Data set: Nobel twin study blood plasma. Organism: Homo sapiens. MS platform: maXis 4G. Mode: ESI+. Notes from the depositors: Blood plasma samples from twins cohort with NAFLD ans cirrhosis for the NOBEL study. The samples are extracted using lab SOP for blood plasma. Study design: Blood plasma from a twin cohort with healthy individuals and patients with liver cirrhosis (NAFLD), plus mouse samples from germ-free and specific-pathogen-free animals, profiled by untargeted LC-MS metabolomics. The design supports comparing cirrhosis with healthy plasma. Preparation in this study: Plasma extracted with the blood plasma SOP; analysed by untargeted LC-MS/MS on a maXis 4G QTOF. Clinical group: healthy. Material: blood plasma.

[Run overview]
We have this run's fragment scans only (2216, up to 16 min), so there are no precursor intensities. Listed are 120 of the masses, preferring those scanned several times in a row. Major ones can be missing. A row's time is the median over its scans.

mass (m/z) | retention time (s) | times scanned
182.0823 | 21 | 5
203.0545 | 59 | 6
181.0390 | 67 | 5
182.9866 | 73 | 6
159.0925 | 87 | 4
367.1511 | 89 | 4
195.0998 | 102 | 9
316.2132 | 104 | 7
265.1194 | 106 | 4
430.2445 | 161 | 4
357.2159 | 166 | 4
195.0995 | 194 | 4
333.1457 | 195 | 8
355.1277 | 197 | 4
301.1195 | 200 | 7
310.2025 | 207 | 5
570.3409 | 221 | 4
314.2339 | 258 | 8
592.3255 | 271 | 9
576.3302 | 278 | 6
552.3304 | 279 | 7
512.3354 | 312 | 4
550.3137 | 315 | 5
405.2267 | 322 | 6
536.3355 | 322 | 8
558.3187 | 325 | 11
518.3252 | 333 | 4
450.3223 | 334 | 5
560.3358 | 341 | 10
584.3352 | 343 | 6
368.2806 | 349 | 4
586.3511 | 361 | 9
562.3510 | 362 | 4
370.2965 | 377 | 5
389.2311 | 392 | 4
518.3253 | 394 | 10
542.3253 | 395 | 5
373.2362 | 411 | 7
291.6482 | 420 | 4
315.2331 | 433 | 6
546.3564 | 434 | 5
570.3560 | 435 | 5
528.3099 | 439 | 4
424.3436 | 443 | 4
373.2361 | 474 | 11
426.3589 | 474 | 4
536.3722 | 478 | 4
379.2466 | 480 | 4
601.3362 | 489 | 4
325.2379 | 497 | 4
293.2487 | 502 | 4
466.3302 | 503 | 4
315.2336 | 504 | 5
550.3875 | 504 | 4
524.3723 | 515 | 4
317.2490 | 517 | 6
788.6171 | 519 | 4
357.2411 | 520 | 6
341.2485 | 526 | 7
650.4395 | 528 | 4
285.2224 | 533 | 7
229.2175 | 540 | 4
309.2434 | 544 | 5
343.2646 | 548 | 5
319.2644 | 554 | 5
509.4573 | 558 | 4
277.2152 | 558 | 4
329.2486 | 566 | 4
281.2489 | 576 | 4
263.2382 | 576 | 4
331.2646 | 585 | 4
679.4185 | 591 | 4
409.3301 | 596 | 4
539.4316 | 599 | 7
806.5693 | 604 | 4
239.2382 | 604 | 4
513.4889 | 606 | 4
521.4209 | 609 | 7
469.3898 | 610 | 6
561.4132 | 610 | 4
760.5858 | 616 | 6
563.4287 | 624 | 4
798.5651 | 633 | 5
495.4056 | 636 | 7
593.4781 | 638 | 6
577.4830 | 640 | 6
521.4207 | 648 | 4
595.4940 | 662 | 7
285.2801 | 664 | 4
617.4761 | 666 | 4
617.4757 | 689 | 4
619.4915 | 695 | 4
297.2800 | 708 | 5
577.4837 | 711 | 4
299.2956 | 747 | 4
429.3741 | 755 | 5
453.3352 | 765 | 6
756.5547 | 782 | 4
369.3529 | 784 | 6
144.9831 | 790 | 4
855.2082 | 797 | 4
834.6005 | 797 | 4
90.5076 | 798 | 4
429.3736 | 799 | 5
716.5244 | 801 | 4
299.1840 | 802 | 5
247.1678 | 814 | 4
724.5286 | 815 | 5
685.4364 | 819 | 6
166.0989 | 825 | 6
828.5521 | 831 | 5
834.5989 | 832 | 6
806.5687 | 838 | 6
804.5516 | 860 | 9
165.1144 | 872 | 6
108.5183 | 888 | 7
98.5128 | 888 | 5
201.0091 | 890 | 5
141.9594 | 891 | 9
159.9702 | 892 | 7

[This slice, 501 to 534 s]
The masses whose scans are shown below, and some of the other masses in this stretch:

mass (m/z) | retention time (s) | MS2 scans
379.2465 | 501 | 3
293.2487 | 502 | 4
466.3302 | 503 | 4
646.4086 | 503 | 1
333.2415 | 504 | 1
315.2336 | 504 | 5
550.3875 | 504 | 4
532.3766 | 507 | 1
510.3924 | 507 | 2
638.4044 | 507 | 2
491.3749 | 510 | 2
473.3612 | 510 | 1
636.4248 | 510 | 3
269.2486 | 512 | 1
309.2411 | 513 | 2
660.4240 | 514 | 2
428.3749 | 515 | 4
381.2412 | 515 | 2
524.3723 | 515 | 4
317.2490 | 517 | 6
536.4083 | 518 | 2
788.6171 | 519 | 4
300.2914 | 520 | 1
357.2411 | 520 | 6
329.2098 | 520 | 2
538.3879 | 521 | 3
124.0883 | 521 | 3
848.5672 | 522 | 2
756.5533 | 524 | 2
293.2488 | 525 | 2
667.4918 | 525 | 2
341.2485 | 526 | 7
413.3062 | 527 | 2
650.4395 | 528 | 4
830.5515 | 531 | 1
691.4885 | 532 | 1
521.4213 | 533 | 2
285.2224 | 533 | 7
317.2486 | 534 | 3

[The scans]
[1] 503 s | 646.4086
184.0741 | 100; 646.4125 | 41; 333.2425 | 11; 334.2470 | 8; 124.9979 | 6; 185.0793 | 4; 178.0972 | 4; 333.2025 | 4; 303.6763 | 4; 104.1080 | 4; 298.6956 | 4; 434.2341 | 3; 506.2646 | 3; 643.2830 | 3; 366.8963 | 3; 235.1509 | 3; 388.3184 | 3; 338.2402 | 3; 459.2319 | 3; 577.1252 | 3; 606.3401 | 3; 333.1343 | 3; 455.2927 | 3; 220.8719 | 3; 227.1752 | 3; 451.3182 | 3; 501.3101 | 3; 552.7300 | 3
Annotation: Ion formula probably C33H61NO9P+.
Assigned peaks:
646.4125: precursor
333.2425: C21H33O3+
184.0741: C5H15NO4P+

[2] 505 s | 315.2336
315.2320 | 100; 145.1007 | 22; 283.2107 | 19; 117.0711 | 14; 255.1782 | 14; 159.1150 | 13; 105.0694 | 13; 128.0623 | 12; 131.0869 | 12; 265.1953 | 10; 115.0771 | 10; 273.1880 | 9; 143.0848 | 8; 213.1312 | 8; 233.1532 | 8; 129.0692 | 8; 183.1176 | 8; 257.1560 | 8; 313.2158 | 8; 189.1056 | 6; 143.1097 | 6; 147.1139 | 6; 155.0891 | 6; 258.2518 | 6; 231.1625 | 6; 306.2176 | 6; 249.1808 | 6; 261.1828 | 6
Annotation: Ion formula probably C21H31O2+.

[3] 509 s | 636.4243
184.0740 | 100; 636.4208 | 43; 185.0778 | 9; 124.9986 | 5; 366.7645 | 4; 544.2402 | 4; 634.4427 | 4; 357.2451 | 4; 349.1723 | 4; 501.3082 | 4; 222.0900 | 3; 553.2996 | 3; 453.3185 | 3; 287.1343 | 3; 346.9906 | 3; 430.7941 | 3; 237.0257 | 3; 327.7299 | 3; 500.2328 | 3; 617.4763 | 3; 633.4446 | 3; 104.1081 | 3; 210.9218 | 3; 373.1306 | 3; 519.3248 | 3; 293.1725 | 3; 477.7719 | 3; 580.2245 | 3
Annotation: Likely the lipid PC 24:1;O (C32H62NO9P, [M+H]+).
Assigned peaks:
636.4208: precursor
184.0740: C5H15NO4P+

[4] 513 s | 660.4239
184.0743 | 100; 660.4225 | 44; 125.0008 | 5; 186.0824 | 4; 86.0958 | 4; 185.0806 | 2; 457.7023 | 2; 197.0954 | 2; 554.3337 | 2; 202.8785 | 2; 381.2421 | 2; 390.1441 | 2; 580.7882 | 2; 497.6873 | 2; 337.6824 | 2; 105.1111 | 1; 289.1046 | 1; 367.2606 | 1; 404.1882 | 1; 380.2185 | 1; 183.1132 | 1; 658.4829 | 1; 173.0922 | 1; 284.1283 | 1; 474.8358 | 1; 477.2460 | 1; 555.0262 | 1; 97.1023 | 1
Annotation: Ion formula probably C34H63NO9P+. A better scan would help confirm this.
Assigned peaks:
660.4225: precursor
184.0743: C5H15NO4P+
125.0008: C2H6O4P+

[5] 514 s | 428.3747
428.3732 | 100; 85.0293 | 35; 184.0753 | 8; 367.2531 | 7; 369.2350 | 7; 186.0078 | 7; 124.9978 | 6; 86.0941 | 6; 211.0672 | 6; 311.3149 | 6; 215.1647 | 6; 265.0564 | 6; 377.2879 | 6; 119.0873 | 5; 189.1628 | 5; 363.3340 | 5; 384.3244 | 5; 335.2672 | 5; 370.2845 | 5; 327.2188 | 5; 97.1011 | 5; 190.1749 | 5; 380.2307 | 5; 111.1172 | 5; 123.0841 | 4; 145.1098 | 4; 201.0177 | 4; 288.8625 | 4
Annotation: Ion formula probably C25H50NO4+.

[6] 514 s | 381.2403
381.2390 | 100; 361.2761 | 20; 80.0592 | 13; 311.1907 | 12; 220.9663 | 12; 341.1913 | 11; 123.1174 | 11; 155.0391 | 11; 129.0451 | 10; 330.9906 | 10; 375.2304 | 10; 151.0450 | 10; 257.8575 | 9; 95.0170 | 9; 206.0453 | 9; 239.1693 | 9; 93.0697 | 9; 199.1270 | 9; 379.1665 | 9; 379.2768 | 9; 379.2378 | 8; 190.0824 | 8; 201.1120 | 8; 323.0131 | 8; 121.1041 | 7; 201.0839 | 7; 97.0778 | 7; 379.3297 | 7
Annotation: Ion formula probably C23H34NaO3+. A better scan would help confirm this.

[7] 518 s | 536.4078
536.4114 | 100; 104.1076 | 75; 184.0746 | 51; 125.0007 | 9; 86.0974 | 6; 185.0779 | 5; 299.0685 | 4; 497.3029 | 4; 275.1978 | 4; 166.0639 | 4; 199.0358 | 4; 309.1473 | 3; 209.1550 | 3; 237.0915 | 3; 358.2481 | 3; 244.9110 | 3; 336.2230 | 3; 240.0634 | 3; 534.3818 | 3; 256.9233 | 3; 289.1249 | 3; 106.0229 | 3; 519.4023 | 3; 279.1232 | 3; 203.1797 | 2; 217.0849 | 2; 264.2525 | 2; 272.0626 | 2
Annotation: A weak lead: LPC O-20:1, C28H58NO6P, [M+H]+.
Assigned peaks:
536.4114: precursor
309.1473: C13H26O6P+
209.1550: C13H21O2+
199.0358: C5H12O6P+
184.0746: C5H15NO4P+
166.0639: C5H13NO3P+
125.0007: C2H6O4P+
104.1076: C5H14NO+
86.0974: C5H12N+

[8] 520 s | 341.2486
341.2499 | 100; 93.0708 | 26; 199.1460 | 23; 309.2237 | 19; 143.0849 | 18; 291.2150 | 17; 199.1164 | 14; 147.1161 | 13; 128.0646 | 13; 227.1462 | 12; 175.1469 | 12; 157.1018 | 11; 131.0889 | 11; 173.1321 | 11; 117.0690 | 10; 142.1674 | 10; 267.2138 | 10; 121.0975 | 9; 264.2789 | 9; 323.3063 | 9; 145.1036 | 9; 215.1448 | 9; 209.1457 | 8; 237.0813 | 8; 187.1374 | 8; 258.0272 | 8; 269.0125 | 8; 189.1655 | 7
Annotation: Ion formula probably C23H33O2+.

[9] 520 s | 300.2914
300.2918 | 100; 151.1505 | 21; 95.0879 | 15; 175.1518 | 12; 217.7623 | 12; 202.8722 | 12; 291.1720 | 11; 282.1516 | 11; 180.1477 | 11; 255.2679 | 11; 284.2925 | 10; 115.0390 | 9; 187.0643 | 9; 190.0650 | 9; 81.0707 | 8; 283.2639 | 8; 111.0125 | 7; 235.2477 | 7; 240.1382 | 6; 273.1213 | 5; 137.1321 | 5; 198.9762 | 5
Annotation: Ion formula C18H38NO2+; adduct and structure open.

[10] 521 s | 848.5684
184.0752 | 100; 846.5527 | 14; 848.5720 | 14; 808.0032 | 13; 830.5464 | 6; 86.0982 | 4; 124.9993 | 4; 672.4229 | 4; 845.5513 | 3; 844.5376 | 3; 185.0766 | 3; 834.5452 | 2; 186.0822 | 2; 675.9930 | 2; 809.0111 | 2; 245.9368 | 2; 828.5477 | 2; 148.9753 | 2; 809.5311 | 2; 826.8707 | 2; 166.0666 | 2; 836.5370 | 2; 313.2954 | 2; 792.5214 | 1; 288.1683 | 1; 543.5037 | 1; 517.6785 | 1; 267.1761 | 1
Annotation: Ion C44H83NO12P+, likely [M+H]+ of C44H82NO12P; structure open.

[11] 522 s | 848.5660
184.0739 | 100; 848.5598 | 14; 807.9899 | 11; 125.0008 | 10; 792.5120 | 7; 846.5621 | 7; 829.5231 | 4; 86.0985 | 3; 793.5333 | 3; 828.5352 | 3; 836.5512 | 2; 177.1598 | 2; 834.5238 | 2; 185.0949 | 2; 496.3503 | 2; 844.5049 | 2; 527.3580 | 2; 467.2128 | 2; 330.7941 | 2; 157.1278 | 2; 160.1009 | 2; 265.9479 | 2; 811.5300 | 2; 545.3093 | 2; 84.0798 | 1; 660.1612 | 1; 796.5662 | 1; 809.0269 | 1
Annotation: Ion C44H83NO12P+, likely [M+H]+ of C44H82NO12P; structure open.
Assigned peaks:
848.5598: precursor
792.5120: C40H75NO12P+ (loss of C4H8)
184.0739: C5H15NO4P+
125.0008: C2H6O4P+
Ranked candidates for C44H82NO12P [M+H]+:
CCCCCCCCCCCCCCCC(=O)OCC(COP(=O)([O-])OCC[N+](C)(C)C)OC(=O)CCCCC(=O)CC1C(O)CC(O)C1C=CC(O)CCCCC 0.05
CCCCCCCCCCCCCCCC(=O)OCC(COP(=O)([O-])OCC[N+](C)(C)C)OC(=O)CCCC=CCC1C(O)CC(O)OC1C=CC(O)CCCCC 0.04
CCCCCCCCCCCCCCCC(=O)OC(COC(=O)CCCCC(=O)CC1C(O)CC(O)C1C=CC(O)CCCCC)COP(=O)([O-])OCC[N+](C)(C)C 0.04
CCCCCCCCCCCCCCCC(=O)OC(COC(=O)CCCC=CCC1C(O)CC(O)OC1C=CC(O)CCCCC)COP(=O)([O-])OCC[N+](C)(C)C 0.03
something else 0.84

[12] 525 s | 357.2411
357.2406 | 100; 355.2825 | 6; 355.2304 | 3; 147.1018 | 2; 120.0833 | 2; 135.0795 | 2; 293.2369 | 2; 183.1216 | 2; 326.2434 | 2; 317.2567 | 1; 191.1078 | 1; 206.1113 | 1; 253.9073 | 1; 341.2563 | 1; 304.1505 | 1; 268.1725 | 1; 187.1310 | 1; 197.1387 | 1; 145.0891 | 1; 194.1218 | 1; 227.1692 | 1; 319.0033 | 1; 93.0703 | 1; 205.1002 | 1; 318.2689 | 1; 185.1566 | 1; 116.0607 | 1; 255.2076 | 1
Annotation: Fragments with one fitting formula: 93.0703 C7H9+. No formula scored well. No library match.

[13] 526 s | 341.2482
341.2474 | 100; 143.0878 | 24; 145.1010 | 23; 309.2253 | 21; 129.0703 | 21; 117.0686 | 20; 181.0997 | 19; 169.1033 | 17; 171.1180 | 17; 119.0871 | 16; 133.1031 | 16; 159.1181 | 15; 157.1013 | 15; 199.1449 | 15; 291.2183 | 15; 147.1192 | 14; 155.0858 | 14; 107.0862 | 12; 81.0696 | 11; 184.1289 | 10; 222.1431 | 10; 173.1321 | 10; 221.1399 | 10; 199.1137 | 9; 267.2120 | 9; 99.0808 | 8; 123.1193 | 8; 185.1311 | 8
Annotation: Ion formula probably C23H33O2+. A better scan would help confirm this.

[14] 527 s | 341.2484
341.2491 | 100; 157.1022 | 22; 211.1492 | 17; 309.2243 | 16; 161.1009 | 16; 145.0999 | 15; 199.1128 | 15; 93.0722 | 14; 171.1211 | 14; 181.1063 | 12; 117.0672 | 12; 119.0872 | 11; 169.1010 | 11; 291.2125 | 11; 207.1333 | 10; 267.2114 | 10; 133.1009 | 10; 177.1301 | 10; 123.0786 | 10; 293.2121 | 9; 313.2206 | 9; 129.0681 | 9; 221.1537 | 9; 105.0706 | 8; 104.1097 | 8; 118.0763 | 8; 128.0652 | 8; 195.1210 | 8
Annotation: Ion formula probably C23H33O2+.

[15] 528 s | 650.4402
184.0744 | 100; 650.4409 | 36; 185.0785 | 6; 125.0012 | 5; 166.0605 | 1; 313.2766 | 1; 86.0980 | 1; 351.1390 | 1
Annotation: A weak lead: PC 25:1;O, C33H64NO9P, [M+H]+.
Assigned peaks:
650.4409: precursor
184.0744: C5H15NO4P+
125.0012: C2H6O4P+

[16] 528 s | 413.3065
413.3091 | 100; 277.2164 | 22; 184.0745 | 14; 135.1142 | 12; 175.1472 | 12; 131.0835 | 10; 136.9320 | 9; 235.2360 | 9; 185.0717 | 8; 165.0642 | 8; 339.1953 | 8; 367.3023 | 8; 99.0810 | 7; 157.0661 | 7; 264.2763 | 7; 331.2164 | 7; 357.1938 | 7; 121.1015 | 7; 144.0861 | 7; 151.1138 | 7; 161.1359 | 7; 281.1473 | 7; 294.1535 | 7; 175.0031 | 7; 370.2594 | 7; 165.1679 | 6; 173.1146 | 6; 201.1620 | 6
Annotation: Losses from the precursor: CH2O2 to 367.3023. Fragments with one fitting formula: 121.1015 C9H13+. No formula scored well. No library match.

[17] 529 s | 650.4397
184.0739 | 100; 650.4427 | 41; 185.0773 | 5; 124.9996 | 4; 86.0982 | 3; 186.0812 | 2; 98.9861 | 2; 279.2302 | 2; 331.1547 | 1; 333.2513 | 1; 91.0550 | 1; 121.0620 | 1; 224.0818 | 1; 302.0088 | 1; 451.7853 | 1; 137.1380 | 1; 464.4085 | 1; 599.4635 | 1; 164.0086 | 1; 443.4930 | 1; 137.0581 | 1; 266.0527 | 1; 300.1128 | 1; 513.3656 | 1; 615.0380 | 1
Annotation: A weak lead: PC 25:1;O, C33H64NO9P, [M+H]+.
Assigned peaks:
650.4427: precursor
184.0739: C5H15NO4P+
124.9996: C2H6O4P+

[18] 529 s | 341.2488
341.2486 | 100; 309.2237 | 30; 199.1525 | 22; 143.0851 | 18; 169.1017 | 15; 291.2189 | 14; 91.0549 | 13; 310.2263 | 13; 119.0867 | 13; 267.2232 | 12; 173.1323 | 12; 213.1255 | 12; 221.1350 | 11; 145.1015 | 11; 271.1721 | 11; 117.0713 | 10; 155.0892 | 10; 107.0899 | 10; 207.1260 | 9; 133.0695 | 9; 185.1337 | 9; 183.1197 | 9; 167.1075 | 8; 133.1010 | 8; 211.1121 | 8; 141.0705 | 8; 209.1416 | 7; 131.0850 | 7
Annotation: Ion formula probably C23H33O2+.
Assigned peaks:
341.2486: precursor
309.2237: C22H29O+ (loss of CH4O)
271.1721: C18H23O2+ (loss of C5H10)
211.1121: C15H15O+
185.1337: C14H17+
173.1323: C13H17+
169.1017: C13H13+
167.1075: C10H15O2+
145.1015: C11H13+
143.0851: C11H11+
141.0705: C11H9+
133.1010: C10H13+
131.0850: C10H11+
119.0867: C9H11+
117.0713: C9H9+
91.0549: C7H7+
Ranked candidates for C23H32O2 [M+H]+:
C#CC1(OC(C)=O)CCC2C3CCC4CC=CCC4(C)C3CCC21C 0.15
CC=C1CCC2C(=C1C)CC1C2CC=C2CC(OC(C)=O)CCC21C 0.05
something else 0.80

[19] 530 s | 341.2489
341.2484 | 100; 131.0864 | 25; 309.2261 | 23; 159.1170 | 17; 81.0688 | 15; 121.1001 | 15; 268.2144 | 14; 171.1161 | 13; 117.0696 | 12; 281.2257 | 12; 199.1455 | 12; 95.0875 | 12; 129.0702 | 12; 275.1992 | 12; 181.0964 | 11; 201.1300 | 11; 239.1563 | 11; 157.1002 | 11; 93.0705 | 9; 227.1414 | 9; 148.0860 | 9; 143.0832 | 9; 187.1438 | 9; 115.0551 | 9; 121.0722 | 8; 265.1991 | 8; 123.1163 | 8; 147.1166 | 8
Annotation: Ion formula probably C23H33O2+.

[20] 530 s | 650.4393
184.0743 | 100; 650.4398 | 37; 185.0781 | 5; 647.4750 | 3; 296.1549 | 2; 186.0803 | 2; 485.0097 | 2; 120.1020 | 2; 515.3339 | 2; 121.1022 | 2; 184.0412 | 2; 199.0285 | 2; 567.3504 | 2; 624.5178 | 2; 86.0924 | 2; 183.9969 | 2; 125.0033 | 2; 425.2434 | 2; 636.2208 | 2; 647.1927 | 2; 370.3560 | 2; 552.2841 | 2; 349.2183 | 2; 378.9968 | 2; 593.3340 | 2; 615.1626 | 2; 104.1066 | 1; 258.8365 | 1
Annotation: A weak lead: PC 25:1;O, C33H64NO9P, [M+H]+.
Assigned peaks:
650.4398: precursor
184.0743: C5H15NO4P+

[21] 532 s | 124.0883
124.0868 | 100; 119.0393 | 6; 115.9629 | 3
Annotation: Ion formula probably C6H10N3+. A better scan would help confirm this.

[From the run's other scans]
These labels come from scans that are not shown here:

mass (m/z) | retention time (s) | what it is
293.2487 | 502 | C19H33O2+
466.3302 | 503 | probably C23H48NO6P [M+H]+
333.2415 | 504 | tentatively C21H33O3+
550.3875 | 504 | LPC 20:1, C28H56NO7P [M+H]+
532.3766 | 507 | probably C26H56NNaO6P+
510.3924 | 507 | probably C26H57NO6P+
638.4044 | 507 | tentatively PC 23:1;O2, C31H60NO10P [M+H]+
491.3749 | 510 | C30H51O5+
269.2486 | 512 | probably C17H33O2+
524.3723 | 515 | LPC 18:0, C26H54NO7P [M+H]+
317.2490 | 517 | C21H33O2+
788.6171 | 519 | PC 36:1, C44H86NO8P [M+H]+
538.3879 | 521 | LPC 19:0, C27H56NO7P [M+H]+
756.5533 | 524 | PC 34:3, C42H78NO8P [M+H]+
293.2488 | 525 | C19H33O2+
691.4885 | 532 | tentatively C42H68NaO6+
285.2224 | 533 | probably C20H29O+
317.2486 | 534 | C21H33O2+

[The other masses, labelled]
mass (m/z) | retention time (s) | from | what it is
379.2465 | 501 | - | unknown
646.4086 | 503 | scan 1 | tentatively C33H61NO9P+
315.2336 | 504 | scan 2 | tentatively C21H31O2+
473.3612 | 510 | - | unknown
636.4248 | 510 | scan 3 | likely PC 24:1;O, C32H62NO9P [M+H]+
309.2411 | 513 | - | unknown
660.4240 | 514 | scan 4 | tentatively C34H63NO9P+
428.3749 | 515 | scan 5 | tentatively C25H50NO4+
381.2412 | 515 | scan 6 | tentatively C23H34NaO3+
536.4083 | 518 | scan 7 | tentatively LPC O-20:1, C28H58NO6P [M+H]+
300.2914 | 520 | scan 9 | probably C18H38NO2+
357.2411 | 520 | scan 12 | unknown
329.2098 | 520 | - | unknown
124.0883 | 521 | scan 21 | tentatively C6H10N3+
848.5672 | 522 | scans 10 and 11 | probably C44H82NO12P [M+H]+
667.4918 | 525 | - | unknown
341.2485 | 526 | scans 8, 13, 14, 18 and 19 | tentatively C23H33O2+
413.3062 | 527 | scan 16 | unknown
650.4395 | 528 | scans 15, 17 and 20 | tentatively PC 25:1;O, C33H64NO9P [M+H]+
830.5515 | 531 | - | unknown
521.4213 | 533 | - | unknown